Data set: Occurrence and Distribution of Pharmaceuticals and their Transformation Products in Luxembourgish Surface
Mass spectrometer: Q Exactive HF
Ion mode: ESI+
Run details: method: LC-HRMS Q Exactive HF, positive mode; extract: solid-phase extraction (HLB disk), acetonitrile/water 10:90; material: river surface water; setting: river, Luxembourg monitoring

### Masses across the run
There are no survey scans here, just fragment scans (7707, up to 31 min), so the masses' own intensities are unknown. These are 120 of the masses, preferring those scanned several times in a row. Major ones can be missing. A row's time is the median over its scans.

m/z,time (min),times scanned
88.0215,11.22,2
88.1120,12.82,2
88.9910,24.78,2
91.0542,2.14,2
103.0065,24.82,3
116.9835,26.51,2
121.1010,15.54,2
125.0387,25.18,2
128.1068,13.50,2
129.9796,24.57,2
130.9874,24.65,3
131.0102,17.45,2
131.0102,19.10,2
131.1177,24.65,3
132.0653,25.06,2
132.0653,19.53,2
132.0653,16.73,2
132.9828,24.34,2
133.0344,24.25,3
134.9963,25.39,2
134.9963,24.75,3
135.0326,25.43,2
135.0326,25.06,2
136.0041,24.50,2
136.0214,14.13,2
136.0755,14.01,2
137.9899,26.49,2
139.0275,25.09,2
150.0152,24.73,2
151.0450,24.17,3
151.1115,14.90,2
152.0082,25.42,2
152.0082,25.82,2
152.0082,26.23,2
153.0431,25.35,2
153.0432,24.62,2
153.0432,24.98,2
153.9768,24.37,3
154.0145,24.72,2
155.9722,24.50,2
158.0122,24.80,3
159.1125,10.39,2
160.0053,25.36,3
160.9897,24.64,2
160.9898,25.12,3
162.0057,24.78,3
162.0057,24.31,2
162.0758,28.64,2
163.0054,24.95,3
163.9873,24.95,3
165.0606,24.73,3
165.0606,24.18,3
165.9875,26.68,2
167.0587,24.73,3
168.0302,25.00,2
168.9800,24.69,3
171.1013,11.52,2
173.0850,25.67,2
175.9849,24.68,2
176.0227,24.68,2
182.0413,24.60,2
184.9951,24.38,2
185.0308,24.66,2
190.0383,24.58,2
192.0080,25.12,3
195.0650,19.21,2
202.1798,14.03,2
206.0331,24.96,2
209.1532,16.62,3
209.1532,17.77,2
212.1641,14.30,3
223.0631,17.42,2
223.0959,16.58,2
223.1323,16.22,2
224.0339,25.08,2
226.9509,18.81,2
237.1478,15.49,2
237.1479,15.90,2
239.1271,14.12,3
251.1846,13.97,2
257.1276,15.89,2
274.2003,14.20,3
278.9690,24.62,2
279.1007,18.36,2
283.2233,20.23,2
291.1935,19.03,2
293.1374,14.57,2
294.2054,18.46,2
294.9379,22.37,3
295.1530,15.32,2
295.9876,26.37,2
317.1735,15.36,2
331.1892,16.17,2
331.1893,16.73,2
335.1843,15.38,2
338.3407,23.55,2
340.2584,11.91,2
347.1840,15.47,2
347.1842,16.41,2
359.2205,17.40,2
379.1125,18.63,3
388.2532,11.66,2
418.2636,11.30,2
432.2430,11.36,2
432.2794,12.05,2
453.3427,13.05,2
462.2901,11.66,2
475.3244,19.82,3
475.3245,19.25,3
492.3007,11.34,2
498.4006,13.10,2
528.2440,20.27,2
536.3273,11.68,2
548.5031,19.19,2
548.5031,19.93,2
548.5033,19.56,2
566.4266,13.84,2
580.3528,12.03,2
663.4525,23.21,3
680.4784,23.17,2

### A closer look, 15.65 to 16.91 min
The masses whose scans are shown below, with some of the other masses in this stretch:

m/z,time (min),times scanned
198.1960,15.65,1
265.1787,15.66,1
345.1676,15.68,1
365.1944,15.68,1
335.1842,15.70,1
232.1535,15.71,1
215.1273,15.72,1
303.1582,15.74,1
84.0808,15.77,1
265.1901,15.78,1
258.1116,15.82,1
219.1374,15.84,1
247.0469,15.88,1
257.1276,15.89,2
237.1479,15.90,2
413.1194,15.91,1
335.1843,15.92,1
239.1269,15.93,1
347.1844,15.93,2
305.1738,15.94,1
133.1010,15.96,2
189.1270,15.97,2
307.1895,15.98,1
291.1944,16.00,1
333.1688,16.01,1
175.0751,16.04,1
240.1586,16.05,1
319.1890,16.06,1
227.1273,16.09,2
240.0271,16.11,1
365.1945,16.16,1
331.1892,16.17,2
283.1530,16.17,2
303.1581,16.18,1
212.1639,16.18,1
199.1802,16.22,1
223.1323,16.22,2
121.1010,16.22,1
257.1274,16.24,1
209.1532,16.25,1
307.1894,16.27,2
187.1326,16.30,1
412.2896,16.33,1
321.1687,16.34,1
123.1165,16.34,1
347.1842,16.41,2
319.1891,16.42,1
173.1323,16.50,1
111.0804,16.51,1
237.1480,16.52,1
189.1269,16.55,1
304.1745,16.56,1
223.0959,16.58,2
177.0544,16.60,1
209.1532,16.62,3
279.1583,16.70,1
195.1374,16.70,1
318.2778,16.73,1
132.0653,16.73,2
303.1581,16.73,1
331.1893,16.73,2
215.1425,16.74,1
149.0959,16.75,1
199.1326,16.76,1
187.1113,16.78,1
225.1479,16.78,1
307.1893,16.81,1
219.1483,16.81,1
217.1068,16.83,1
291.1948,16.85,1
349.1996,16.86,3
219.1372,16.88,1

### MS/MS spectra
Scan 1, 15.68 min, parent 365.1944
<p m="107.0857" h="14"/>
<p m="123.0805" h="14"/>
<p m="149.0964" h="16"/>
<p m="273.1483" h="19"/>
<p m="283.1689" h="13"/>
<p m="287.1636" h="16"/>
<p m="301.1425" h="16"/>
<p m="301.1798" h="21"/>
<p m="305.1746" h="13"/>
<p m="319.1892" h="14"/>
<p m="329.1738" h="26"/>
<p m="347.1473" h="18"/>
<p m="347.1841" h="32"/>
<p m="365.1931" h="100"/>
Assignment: Precursor loses H2O to 347.1841, 2 H2O to 329.1738, CH2O2 to 319.1892, CH2O2 + H2O to 301.1798. Tentative formulas, best first: C20H29O6+ 0.87. Top candidate: [M+H]+ of C20H28O6. If C20H29O6+: fragments: 347.1841 C20H27O5+, 329.1738 C20H25O4+, 301.1798 C19H25O3+, 273.1483 C17H21O3+. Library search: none.

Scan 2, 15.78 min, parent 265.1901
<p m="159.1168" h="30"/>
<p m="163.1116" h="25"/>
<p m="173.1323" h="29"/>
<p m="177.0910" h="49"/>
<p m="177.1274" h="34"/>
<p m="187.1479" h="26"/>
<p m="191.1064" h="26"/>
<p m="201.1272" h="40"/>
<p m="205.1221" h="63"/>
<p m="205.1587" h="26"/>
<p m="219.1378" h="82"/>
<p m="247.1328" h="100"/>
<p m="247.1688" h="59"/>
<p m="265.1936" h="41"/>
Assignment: Fragments with one fitting formula: 173.1323 C13H17+, 163.1116 C11H15O+, 159.1168 C12H15+. Formula: undetermined. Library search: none.

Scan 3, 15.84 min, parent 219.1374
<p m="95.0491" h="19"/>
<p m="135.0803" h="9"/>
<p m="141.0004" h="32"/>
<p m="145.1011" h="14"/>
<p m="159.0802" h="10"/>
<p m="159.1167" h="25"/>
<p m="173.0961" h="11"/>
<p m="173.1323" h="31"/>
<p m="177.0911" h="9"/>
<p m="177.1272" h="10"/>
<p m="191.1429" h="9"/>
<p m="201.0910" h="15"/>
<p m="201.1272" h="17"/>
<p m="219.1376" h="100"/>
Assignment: Precursor loses H2O to 201.1272, CH2O2 to 173.1323, C2H6O to 173.0961, C2H4O2 to 159.1167. Peaks explained: 201.1272 C14H17O+, 173.1323 C13H17+, 159.1167 C12H15+, 95.0491 C6H7O+. Composition C14H19O2+; not identified further. Confidence 1.00.

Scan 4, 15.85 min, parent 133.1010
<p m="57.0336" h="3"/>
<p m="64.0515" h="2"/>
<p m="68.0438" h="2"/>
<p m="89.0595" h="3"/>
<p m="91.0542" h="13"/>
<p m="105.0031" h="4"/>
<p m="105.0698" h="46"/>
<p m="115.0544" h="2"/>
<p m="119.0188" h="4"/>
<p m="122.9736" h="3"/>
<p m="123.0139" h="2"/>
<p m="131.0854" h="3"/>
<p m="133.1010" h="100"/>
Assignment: Precursor loses C2H4 to 105.0698, C3H6 to 91.0542. Composition C10H13+; not identified further. A better scan would help confirm this. Confidence 0.98.

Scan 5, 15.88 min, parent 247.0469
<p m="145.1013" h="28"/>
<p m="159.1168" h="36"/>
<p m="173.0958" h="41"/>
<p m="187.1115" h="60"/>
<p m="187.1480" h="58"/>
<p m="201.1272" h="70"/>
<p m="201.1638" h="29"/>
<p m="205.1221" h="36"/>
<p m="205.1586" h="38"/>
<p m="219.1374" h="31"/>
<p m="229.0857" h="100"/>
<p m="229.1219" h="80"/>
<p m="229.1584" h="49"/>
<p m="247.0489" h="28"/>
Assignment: Formula: undetermined. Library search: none.

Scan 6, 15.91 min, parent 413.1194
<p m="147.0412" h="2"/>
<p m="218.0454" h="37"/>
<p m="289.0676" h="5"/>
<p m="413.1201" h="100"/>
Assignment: Tentative formulas, best first: C17H21N2O10+ 0.40; C18H25N2O5S2+ 0.08. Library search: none.

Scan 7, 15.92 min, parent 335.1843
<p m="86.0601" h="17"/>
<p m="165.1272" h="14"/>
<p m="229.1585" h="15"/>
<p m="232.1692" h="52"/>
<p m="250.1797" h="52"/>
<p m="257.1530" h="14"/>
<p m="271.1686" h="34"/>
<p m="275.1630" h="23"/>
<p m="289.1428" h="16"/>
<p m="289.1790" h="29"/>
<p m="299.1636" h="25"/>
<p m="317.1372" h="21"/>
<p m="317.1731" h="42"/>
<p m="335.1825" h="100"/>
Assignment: Reads as calcium adduct ion (CaC13H31N2O5+). Confidence 0.58.

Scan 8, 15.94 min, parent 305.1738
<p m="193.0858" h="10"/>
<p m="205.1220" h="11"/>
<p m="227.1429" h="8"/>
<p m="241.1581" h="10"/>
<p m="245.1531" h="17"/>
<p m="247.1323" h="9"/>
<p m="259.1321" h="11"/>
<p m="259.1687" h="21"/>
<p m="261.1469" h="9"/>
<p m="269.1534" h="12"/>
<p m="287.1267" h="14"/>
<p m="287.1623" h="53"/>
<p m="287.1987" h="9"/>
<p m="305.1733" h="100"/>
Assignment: Precursor loses H2O to 287.1623, 2 H2O to 269.1534, CH2O2 to 259.1687, C2H4O2 to 245.1531. Assigned product ions: 269.1534 C18H21O2+, 259.1687 C17H23O2+, 259.1321 C16H19O3+, 245.1531 C16H21O2+. Composition C18H25O4+; not identified further. Confidence 1.00.

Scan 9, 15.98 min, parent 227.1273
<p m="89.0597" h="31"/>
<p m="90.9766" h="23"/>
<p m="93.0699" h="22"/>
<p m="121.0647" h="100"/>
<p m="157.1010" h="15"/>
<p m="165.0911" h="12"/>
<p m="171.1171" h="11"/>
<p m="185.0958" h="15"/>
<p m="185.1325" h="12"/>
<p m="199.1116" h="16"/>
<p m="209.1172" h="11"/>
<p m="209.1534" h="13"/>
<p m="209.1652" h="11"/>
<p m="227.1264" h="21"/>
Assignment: Precursor loses H2O to 209.1172. [M+H]+ of C12H18O4; best candidate, uncertain: 2-[2-(2-phenoxyethoxy)ethoxy]ethanol, OCCOCCOCCOc1ccccc1. Confidence 0.57.
Candidates for C12H18O4 [M+H]+, with the chance of each: 2-[2-(2-phenoxyethoxy)ethoxy]ethanol, OCCOCCOCCOc1ccccc1 (0.57) | 2-[1-(2-phenoxyethoxy)ethoxy]ethanol, CC(OCCO)OCCOc1ccccc1 (0.05) | not listed (0.38)

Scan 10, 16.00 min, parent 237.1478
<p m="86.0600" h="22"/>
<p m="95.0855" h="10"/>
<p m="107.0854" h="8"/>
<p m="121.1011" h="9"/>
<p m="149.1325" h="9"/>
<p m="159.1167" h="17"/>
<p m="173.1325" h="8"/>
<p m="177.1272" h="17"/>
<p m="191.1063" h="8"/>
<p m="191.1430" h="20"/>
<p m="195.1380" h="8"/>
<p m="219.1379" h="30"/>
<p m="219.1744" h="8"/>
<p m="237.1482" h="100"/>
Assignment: Precursor loses H2O to 219.1379, CH2O2 to 191.1430, C2H6O to 191.1063, C2H4O2 to 177.1272. Fragment formulas: 219.1379 C14H19O2+, 191.1430 C13H19O+, 177.1272 C12H17O+. Likely formula C14H20O3 ([M+H]+, ion C14H21O3+). Confidence 0.76.

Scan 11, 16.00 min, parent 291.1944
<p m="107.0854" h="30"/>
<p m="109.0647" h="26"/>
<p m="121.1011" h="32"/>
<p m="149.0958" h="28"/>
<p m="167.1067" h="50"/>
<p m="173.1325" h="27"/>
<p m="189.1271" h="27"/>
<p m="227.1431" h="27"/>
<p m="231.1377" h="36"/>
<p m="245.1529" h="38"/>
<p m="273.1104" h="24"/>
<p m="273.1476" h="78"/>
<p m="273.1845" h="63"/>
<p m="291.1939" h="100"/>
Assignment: Precursor loses H2O to 273.1845, C2H6O to 245.1529. Assigned product ions: 273.1845 C18H25O2+, 245.1529 C16H21O2+, 167.1067 C10H15O2+. Composition C18H27O3+; not identified further. Confidence 1.00.

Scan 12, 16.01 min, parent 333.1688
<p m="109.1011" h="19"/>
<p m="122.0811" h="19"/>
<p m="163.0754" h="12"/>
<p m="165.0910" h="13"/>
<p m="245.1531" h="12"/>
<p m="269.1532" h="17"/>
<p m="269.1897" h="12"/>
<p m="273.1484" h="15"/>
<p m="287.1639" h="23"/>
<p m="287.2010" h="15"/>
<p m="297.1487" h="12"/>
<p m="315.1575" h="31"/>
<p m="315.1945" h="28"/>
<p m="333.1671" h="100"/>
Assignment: Precursor loses H2O to 315.1575, CH2O2 to 287.1639, C2H4O2 to 273.1484, CH2O2 + H2O to 269.1532. Fragments with one fitting formula: 122.0811 C4H12NO3+, 109.1011 C8H13+. Formula: undetermined. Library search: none.

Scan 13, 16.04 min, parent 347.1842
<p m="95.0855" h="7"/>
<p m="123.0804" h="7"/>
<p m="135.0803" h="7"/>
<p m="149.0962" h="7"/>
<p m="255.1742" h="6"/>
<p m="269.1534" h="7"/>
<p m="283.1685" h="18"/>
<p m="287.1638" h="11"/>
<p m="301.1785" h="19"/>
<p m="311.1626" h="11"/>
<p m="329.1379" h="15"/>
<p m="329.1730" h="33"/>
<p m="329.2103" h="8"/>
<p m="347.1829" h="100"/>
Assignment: Precursor loses H2O to 329.1730, CH2O2 to 301.1785, C2H4O2 to 287.1638, CH2O2 + H2O to 283.1685. Fragments with one fitting formula: 149.0962 C10H13O+, 135.0803 C9H11O+, 123.0804 C8H11O+, 95.0855 C7H11+. Formula: undetermined. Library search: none.

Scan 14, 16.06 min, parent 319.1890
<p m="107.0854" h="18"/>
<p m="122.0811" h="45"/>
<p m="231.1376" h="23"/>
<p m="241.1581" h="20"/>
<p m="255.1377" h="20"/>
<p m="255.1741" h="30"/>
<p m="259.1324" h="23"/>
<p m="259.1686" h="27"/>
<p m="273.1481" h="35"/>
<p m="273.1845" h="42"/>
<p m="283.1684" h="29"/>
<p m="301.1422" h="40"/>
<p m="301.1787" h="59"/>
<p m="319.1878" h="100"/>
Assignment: Precursor loses H2O to 301.1787, CH2O2 to 273.1845, C2H6O to 273.1481, CH2O2 + H2O to 255.1741. Fragments with one fitting formula: 107.0854 C8H11+. Formula: undetermined. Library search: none.

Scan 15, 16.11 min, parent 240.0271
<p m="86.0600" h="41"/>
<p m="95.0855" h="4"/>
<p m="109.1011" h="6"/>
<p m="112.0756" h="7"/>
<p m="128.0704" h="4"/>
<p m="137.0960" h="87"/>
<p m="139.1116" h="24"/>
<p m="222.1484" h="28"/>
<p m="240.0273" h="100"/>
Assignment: Fragments with one fitting formula: 128.0704 C6H10NO2+, 86.0600 C4H8NO+. Formula: undetermined. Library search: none.

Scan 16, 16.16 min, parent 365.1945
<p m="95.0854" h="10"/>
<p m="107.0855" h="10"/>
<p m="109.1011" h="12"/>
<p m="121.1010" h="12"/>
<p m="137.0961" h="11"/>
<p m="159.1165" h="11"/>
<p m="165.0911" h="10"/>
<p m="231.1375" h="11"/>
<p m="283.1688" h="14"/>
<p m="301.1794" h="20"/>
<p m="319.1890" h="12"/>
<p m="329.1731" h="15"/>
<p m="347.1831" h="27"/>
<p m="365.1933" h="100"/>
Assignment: Precursor loses H2O to 347.1831, 2 H2O to 329.1731, CH2O2 to 319.1890, CH2O2 + H2O to 301.1794. Fragments with one fitting formula: 159.1165 C12H15+, 137.0961 C9H13O+, 121.1010 C9H13+, 109.1011 C8H13+, 95.0854 C7H11+. Tentative formulas, best first: C15H30ClN4O4+ 0.13. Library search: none.

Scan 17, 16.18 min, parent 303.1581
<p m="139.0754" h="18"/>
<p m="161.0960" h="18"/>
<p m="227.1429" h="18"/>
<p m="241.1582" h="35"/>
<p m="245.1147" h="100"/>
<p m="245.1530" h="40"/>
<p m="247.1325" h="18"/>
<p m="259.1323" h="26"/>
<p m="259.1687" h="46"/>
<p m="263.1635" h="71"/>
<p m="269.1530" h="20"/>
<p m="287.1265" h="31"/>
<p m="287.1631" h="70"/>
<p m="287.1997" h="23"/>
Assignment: Precursor loses CO2 to 259.1687. Likely formula C16H24O4 ([M+Na]+, ion C16H24NaO4+). A better scan would help confirm this. Confidence 0.80.

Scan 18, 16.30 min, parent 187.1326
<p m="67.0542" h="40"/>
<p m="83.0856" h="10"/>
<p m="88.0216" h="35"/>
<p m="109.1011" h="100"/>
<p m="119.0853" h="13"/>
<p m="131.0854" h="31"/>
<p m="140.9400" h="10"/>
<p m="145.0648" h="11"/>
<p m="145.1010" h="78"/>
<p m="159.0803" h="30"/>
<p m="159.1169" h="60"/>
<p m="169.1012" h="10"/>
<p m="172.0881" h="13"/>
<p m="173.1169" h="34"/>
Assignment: Fragment formulas: 173.1169 C9H17O3+, 119.0853 C9H11+, 109.1011 C8H13+, 67.0542 C5H7+. Likely formula C10H18O3 ([M+H]+, ion C10H19O3+).

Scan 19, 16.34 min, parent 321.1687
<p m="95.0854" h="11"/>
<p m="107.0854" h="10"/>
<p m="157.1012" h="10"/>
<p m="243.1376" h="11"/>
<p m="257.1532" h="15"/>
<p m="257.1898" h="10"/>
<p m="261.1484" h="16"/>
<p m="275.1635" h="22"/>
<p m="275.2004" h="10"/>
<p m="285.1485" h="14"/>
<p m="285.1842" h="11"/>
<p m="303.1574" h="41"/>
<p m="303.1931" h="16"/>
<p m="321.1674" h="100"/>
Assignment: Precursor loses H2O to 303.1574, CH2O2 to 275.1635, C2H4O2 to 261.1484, CH2O2 + H2O to 257.1532. Fragments with one fitting formula: 157.1012 C12H13+, 107.0854 C8H11+, 95.0854 C7H11+. Formula: undetermined. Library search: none.

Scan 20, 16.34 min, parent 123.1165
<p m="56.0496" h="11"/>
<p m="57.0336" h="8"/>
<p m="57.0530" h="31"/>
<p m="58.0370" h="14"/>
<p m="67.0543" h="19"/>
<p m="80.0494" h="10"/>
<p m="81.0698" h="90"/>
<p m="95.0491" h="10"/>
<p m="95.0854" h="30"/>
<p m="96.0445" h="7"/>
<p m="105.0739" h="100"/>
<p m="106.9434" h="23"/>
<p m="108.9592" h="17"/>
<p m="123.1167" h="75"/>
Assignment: Precursor loses C2H4 to 95.0854, C3H6 to 81.0698, C4H8 to 67.0543. Assigned product ions: 95.0854 C7H11+, 81.0698 C6H9+, 67.0543 C5H7+. Composition C9H15+; not identified further. May be an in-source fragment.

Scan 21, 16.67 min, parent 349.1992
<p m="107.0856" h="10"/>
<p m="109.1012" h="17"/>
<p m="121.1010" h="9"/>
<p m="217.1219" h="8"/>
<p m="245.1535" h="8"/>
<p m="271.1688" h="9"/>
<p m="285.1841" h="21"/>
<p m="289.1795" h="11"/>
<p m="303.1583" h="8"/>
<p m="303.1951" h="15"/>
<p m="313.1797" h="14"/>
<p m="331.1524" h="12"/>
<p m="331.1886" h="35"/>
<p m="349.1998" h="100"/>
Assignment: Precursor loses H2O to 331.1886, CH2O2 to 303.1951, C2H4O2 to 289.1795, CH2O2 + H2O to 285.1841. Assigned product ions: 303.1951 C19H27O3+, 285.1841 C19H25O2+, 109.1012 C8H13+. Best ion formula, uncertain: C20H29O5+. Confidence 0.81.

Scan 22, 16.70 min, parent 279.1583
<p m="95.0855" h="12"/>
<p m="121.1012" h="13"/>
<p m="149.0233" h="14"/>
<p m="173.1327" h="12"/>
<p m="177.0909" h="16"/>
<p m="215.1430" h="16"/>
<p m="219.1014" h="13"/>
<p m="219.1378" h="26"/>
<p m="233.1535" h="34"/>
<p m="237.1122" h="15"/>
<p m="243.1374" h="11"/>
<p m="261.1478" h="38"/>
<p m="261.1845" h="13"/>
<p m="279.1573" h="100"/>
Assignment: Precursor loses H2O to 261.1478, CH2O2 to 233.1535, C2H4O2 to 219.1378, CH2O2 + H2O to 215.1430. Assigned ions: 219.1378 C14H19O2+, 177.0909 C11H13O2+, 121.1012 C9H13+. Best ion formula, uncertain: C14H24NaO4+. Confidence 0.74.

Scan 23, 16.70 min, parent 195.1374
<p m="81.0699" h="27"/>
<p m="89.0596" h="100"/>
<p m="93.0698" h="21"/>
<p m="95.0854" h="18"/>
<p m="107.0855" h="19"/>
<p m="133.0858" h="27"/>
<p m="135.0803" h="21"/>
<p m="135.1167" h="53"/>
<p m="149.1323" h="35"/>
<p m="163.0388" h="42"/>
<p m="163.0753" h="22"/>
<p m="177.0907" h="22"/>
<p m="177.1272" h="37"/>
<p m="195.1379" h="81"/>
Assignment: Precursor loses H2O to 177.1272, CH2O2 to 149.1323, C2H4O2 to 135.1167. Peaks explained: 177.1272 C12H17O+, 135.1167 C10H15+. Likely formula C12H18O2 ([M+H]+, ion C12H19O2+). Confidence 0.89.

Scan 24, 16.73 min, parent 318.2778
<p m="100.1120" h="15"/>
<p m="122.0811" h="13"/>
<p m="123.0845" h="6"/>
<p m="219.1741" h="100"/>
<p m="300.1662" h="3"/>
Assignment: Fragments with one fitting formula: 100.1120 C6H14N+. Tentative formulas, best first: C21H36NO+ 0.25. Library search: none.

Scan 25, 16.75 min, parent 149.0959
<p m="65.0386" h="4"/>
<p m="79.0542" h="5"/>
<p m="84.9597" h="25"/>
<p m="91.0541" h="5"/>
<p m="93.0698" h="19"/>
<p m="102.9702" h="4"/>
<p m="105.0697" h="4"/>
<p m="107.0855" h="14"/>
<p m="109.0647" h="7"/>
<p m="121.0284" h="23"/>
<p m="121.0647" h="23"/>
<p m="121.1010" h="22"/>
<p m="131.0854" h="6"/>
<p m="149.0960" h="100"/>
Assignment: Precursor loses H2O to 131.0854, CO to 121.1010, C2H4 to 121.0647, C2H2O to 107.0855. Fragment formulas: 121.1010 C9H13+, 121.0647 C8H9O+. Composition C10H13O+; not identified further. Confidence 1.00.

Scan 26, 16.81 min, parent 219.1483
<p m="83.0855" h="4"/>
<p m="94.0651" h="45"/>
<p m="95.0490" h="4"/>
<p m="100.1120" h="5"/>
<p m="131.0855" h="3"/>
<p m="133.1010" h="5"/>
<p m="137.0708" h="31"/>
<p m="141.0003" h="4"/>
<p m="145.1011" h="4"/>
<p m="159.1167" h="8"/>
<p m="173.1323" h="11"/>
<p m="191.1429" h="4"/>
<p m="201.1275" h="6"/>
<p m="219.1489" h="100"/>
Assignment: Peaks explained: 159.1167 C12H15+, 137.0708 C7H9N2O+, 133.1010 C10H13+, 100.1120 C6H14N+, 95.0490 C6H7O+, 94.0651 C6H8N+. [M+H]+ of C13H18N2O, probably 1-cyclohexyl-3-phenylurea, O=C(Nc1ccccc1)NC1CCCCC1. Confidence 0.77.
Candidates for C13H18N2O [M+H]+, with the chance of each: 1-cyclohexyl-3-phenylurea, O=C(Nc1ccccc1)NC1CCCCC1 (0.77) | not listed (0.23)

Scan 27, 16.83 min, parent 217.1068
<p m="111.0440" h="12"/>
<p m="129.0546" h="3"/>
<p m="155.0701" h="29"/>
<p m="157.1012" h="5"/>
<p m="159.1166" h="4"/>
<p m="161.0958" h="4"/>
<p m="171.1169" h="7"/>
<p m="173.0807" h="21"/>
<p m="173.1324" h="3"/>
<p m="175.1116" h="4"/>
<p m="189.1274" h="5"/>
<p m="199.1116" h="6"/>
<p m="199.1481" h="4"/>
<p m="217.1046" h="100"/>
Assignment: Tentative formulas, best first: C10H17O5+ 0.68. Top candidate: [M+H]+ of C10H16O5. If C10H17O5+: fragments: 173.0807 C8H13O4+, 155.0701 C8H11O3+, 111.0440 C6H7O2+. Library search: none.

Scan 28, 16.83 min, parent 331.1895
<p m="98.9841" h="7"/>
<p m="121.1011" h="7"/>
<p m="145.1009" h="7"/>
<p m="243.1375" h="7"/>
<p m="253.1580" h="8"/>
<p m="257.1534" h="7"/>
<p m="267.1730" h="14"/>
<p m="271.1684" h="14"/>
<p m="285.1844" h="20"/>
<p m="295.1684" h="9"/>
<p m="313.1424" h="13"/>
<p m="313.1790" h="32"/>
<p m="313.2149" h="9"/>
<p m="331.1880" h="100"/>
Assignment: Precursor loses H2O to 313.1790, CH2O2 to 285.1844, C2H4O2 to 271.1684, CH2O2 + H2O to 267.1730. Fragments with one fitting formula: 145.1009 C11H13+, 121.1011 C9H13+. Formula: undetermined. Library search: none.

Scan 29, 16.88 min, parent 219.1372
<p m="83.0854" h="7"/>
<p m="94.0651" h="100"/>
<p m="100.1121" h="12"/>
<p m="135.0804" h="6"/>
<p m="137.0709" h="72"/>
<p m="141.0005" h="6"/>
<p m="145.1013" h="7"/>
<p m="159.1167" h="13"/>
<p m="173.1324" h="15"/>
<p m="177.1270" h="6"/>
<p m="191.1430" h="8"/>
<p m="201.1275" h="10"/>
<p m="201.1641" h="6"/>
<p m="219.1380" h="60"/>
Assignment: Precursor loses CH2O2 to 173.1324, C2H4O2 to 159.1167. Fragments: 201.1275 C14H17O+, 191.1430 C13H19O+, 173.1324 C13H17+, 159.1167 C12H15+. Composition C14H19O2+; not identified further.

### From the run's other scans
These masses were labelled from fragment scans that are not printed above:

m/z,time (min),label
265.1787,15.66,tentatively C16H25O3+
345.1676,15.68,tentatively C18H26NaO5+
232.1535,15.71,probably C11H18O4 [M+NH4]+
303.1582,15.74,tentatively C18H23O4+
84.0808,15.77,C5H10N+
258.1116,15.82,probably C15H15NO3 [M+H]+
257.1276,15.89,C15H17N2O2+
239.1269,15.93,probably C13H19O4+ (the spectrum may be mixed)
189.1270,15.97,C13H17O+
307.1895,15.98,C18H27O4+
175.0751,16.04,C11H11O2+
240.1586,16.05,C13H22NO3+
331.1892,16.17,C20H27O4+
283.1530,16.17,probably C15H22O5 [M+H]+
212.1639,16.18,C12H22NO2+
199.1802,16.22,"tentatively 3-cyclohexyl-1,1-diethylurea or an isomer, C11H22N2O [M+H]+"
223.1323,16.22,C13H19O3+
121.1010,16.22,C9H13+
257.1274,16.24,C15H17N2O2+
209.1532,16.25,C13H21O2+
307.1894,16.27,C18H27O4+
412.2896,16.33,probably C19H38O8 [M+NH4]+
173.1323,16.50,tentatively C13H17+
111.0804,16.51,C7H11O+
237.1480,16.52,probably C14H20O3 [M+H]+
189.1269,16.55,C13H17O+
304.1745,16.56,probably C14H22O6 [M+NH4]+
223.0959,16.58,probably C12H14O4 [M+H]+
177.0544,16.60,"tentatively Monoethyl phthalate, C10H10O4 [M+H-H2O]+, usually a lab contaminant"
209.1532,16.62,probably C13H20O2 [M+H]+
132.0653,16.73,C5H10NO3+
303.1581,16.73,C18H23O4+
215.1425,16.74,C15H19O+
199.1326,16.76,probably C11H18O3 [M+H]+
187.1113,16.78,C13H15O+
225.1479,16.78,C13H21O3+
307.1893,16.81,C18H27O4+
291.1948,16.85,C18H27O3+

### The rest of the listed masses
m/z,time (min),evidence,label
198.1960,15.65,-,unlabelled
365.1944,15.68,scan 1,unlabelled
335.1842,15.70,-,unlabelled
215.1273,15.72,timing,probably [M+H]+ of the molecule that gives 232.1535 (C11H18O4)
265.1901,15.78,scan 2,unlabelled
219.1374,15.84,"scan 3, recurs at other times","C14H19O2+ (perhaps background, or a peak's tail)"
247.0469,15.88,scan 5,unlabelled
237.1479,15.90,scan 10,probably C14H20O3 [M+H]+
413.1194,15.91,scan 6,unlabelled
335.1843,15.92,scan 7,probably a calcium adduct ion
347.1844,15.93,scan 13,unlabelled
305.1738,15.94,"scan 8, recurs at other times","C18H25O4+ (perhaps background, or a peak's tail)"
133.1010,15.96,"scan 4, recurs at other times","probably C10H13+ (perhaps background, or a peak's tail)"
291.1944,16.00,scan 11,C18H27O3+
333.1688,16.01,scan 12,unlabelled
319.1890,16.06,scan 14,unlabelled
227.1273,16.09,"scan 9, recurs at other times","tentatively 2-[2-(2-phenoxyethoxy)ethoxy]ethanol, C12H18O4 [M+H]+, usually a lab contaminant (perhaps background, or a peak's tail)"
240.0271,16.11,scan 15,unlabelled
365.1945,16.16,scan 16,unlabelled
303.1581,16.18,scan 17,probably C16H24O4 [M+Na]+
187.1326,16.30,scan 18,probably C10H18O3 [M+H]+
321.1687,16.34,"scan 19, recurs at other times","unlabelled (perhaps background, or a peak's tail)"
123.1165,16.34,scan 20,probably C9H15+
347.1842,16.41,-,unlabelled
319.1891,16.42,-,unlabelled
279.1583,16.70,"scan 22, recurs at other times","tentatively C14H24NaO4+ (perhaps background, or a peak's tail)"
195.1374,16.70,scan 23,probably C12H18O2 [M+H]+
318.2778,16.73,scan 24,unlabelled
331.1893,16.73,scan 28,unlabelled
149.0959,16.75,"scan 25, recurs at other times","C10H13O+ (perhaps background, or a peak's tail)"
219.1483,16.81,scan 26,"likely 1-cyclohexyl-3-phenylurea, C13H18N2O [M+H]+"
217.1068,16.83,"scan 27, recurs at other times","unlabelled (perhaps background, or a peak's tail)"
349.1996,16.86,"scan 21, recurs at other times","tentatively C20H29O5+ (perhaps background, or a peak's tail)"
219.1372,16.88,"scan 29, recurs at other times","probably C14H19O2+ (perhaps background, or a peak's tail)"

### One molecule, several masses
- At 15.71 min, 2 masses probably come from one molecule, C11H18O4: 232.1535 [M+NH4]+ and 215.1273 [M+H]+.